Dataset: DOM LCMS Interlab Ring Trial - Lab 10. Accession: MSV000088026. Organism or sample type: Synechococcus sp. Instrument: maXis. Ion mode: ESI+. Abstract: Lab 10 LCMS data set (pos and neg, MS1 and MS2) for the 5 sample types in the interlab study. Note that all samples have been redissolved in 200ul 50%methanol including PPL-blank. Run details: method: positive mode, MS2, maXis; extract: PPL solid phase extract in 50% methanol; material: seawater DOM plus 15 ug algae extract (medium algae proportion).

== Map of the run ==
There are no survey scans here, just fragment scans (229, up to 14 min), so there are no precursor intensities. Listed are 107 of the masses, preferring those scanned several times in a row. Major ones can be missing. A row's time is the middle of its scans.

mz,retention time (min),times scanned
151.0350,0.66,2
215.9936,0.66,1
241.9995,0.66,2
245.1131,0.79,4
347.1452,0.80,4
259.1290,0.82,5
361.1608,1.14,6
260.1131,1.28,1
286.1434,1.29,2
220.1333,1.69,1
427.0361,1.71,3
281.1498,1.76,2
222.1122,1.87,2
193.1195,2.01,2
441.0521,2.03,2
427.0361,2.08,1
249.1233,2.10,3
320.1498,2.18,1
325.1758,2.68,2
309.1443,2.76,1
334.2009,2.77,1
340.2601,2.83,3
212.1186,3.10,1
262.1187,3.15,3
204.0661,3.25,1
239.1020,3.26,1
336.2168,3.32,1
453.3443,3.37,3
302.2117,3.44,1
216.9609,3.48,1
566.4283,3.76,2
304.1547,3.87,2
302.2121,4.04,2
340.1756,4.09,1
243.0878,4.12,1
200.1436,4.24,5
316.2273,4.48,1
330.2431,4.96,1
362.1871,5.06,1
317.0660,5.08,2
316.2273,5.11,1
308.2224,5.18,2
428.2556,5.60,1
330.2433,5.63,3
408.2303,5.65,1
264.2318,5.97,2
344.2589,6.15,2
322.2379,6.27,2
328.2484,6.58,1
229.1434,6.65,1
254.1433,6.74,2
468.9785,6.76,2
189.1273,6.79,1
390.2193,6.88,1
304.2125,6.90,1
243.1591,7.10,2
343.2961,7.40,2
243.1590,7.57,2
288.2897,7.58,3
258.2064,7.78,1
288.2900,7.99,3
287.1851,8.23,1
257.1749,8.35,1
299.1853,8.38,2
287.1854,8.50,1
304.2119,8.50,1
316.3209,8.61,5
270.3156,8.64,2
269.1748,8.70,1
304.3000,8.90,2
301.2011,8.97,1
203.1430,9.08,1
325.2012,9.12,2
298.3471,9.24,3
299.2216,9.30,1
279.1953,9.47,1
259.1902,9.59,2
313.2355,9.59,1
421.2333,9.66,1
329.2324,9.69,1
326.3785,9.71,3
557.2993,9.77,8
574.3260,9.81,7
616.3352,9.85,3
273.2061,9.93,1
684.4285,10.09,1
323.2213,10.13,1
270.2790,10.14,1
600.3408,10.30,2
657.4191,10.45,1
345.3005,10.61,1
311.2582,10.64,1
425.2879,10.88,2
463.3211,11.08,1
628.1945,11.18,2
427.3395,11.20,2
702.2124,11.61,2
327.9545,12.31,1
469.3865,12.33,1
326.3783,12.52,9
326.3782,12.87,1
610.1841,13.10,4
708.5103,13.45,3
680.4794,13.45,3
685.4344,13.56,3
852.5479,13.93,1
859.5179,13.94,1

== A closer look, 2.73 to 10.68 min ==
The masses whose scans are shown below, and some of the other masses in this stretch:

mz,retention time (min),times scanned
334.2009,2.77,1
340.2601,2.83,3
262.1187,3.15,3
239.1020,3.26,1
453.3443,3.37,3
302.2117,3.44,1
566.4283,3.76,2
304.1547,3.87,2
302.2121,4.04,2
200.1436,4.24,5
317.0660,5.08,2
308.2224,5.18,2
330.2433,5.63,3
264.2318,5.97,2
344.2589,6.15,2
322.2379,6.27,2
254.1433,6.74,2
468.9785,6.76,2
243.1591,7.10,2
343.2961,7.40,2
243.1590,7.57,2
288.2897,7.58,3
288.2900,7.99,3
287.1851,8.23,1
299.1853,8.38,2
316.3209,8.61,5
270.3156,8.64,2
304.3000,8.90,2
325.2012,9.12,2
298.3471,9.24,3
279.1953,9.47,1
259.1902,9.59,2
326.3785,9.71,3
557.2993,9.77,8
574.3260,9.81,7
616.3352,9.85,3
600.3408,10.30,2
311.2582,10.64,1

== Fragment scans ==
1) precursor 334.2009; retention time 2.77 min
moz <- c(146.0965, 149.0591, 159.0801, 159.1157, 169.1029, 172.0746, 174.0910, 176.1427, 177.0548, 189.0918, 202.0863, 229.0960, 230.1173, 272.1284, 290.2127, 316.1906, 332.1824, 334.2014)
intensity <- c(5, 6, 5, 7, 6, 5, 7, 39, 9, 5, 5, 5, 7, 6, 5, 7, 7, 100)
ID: Likely formula C19H27NO4 ([M+H]+, ion C19H28NO4+). Confidence 0.85.
Possible structures for C19H27NO4 [M+H]+ (probability): Drotebanol, COc1ccc2c(c1OC)C13CCN(C)C(C2)C1(O)CCC(O)C3, p=16%; OCC1=CC(N2CCCCCC2c2ccccc2)C(O)C(O)C1O, p=4%; C=C1CC(O)C2C(OC(=O)C2N2CCCCC2)C2C(C)C(=O)CC12, p=4%; not listed, p=76%

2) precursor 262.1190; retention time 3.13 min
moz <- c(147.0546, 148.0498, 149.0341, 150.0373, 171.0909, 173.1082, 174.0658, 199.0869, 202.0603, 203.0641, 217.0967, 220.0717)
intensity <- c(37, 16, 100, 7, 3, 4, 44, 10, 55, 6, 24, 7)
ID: Level 2: Imazapyr | C13H15N3O3 | [M+H]+ | CC(C)C1(C)N=C(c2ncccc2C(=O)O)NC1=O Stereochemistry is not determined.

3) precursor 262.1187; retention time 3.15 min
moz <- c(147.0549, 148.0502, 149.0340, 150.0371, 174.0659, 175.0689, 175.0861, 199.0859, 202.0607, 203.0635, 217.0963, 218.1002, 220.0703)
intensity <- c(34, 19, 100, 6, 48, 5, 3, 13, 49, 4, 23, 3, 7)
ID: Level 2: Imazapyr | C13H15N3O3 | [M+H]+ | CC(C)C1(C)N=C(c2ncccc2C(=O)O)NC1=O Isomers are not excluded.

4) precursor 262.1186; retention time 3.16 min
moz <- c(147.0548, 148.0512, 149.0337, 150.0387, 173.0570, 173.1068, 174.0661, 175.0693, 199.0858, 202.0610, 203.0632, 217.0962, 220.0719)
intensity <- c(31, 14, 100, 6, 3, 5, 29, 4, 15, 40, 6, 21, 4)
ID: [M+H]+ of Imazapyr (C13H15N3O3); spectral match. CC(C)C1(C)N=C(c2ncccc2C(=O)O)NC1=O

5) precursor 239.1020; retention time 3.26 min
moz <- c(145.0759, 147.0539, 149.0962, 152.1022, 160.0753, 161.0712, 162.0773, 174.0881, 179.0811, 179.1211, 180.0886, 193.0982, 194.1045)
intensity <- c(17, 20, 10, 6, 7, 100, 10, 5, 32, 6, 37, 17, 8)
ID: Likely formula C11H14N2O4 ([M+H]+, ion C11H15N2O4+). Confidence 0.91. Likely class: Carboxylic acids and derivatives.

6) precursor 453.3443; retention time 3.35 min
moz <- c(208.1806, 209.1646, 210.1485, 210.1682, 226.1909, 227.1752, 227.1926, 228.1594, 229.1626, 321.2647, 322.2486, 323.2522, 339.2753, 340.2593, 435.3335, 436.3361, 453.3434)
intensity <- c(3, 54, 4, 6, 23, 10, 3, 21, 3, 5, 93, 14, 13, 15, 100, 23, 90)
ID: Ion formula C24H45N4O4+; adduct and structure open. Confidence 0.98. Likely class: Lactams.

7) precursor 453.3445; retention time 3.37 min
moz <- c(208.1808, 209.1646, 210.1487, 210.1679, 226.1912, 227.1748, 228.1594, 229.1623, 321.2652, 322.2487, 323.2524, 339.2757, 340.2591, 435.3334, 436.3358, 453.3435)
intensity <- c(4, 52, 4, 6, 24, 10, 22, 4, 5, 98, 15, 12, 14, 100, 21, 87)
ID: Ion formula C24H45N4O4+; adduct and structure open. Confidence 0.98. Likely class: Lactams.

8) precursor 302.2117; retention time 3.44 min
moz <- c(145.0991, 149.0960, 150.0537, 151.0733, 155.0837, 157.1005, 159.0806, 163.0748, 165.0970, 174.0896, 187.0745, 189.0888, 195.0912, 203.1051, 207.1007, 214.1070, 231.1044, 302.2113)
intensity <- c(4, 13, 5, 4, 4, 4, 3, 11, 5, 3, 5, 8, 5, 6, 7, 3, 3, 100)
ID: Ion formula probably C19H28NO2+.

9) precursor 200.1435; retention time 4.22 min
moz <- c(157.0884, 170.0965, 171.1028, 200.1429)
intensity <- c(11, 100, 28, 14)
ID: Likely formula C14H17N ([M+H]+, ion C14H18N+). Confidence 0.98. Likely class: Quinolines and derivatives.

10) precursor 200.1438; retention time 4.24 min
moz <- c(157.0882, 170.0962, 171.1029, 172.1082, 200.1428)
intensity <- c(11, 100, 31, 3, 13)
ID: Likely formula C14H17N ([M+H]+, ion C14H18N+). Confidence 0.98. Likely class: Quinolines and derivatives.

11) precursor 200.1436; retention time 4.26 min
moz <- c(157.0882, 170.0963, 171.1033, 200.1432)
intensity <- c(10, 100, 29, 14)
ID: Likely formula C14H17N ([M+H]+, ion C14H18N+). Confidence 0.98. Likely class: Quinolines and derivatives.

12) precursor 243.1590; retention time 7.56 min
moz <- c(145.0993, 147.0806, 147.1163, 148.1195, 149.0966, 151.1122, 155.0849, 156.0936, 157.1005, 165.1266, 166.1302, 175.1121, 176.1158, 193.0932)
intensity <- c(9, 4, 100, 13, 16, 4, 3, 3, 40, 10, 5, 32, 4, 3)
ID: Ion formula C13H23O4+; adduct and structure open. This scan alone may not settle the call. Confidence 0.97.

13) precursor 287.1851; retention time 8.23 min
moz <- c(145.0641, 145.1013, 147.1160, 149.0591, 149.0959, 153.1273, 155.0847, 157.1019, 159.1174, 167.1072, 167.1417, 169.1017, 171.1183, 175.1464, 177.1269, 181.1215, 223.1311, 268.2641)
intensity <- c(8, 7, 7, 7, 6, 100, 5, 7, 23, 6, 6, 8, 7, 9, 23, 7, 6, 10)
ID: Low-mass fragments fit 153.1273 C10H17O+. Tentative formulas, best first: C15H27O5+, score 0.59. The first would be C15H26O5 as [M+H]+. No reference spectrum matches.

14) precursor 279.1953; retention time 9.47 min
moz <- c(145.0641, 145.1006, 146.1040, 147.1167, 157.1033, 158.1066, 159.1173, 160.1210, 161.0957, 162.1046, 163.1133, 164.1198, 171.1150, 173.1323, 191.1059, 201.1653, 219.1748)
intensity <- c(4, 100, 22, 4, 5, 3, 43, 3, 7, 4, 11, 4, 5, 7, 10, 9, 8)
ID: Low-mass fragments fit 173.1323 C13H17+, 145.1006 C11H13+. No confident formula. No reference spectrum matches.

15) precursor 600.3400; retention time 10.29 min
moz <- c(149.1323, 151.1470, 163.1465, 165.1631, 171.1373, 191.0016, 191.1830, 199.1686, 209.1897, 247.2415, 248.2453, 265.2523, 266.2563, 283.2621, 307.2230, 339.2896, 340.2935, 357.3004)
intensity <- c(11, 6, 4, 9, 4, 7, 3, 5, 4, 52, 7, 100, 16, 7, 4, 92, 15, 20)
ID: Likely formula C27H50O11S ([M+NH4]+, ion C27H54NO11S+). Confidence 0.80. Likely class: Glycerolipids.

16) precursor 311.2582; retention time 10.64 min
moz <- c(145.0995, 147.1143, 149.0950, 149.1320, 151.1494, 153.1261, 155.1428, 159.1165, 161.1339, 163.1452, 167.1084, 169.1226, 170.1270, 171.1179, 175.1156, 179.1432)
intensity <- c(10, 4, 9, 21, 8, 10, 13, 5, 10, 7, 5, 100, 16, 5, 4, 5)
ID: Ion formula C19H35O3+; adduct and structure open. This scan alone may not settle the call. Confidence 0.97.

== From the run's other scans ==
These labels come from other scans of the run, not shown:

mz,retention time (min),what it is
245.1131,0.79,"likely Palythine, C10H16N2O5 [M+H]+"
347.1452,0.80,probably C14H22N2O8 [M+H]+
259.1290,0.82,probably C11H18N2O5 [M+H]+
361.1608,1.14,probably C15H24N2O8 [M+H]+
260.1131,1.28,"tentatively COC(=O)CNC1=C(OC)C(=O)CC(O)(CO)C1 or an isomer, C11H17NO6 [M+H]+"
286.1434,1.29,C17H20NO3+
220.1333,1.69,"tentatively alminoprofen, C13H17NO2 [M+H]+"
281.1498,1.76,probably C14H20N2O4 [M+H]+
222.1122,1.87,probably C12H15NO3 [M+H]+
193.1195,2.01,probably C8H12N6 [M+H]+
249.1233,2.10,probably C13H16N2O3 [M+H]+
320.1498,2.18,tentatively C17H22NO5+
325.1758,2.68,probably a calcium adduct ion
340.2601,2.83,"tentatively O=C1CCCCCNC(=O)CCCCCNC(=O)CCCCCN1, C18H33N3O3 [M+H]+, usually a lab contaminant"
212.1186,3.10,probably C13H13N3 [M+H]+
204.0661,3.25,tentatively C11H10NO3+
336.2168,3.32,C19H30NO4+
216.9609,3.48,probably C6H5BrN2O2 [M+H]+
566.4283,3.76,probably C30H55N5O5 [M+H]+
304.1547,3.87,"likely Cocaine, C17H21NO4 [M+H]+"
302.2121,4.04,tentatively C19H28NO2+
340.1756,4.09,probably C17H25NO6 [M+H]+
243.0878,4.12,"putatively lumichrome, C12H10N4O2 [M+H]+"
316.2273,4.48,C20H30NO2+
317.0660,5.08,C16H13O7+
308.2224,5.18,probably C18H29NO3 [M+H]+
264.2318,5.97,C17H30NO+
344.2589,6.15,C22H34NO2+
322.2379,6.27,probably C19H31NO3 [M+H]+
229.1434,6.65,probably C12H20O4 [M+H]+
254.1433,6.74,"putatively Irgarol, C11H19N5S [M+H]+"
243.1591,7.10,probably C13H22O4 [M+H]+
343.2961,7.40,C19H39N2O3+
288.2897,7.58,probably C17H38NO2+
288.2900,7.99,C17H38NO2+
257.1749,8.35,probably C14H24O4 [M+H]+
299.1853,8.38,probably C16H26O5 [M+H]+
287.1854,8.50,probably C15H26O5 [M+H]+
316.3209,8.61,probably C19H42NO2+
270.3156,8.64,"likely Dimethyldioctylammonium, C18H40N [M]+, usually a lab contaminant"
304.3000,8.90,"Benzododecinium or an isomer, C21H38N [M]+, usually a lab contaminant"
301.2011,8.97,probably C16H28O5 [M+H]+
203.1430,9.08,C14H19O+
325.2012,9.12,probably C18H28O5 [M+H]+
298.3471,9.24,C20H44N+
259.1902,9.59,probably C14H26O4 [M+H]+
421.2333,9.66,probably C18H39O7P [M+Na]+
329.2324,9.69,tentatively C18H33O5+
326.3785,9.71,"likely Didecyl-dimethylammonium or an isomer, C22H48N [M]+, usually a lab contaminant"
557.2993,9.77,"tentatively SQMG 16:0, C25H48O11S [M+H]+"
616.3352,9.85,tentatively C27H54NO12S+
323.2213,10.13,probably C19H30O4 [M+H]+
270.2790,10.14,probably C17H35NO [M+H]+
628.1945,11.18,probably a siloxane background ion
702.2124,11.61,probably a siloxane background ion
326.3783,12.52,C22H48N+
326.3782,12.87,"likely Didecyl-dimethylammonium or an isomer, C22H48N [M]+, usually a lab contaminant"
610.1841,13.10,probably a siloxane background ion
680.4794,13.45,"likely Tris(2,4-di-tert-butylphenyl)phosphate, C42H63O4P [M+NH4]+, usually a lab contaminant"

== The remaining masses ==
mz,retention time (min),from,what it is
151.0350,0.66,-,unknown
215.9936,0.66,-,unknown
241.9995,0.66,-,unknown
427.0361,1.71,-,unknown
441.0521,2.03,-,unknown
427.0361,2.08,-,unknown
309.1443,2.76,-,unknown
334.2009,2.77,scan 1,probably C19H27NO4 [M+H]+
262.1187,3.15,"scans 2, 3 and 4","putatively Imazapyr, C13H15N3O3 [M+H]+"
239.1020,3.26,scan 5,probably C11H14N2O4 [M+H]+
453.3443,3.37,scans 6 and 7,C24H45N4O4+
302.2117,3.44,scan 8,tentatively C19H28NO2+
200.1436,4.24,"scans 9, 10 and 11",probably C14H17N [M+H]+
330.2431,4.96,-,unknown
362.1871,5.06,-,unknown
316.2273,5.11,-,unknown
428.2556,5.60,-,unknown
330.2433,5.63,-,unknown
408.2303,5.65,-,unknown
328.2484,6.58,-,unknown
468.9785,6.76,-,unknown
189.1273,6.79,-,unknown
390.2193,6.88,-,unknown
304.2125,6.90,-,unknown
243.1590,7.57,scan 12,probably C13H23O4+
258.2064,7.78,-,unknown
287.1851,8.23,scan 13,unknown
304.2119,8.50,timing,probably [M+NH4]+ of the molecule that gives 287.1854 (C15H26O5)
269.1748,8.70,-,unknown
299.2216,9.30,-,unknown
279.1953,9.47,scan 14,unknown
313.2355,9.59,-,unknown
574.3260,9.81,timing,probably [M+NH4]+ of the molecule that gives 557.2993 (tentatively SQMG 16:0)
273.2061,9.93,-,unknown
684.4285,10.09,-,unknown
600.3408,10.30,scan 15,probably C27H50O11S [M+NH4]+
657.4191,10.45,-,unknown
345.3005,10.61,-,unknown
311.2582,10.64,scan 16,probably C19H35O3+
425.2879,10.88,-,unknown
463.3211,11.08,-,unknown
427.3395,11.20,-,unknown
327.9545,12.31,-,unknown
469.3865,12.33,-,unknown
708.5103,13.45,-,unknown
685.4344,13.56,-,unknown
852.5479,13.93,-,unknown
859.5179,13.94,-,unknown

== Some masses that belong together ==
- At 8.50 min, 2 masses probably come from one molecule, C15H26O5: 287.1854 [M+H]+ and 304.2119 [M+NH4]+.
- At 9.77 min, 2 masses probably come from one molecule, tentatively SQMG 16:0 (C25H48O11S): 557.2993 [M+H]+ and 574.3260 [M+NH4]+.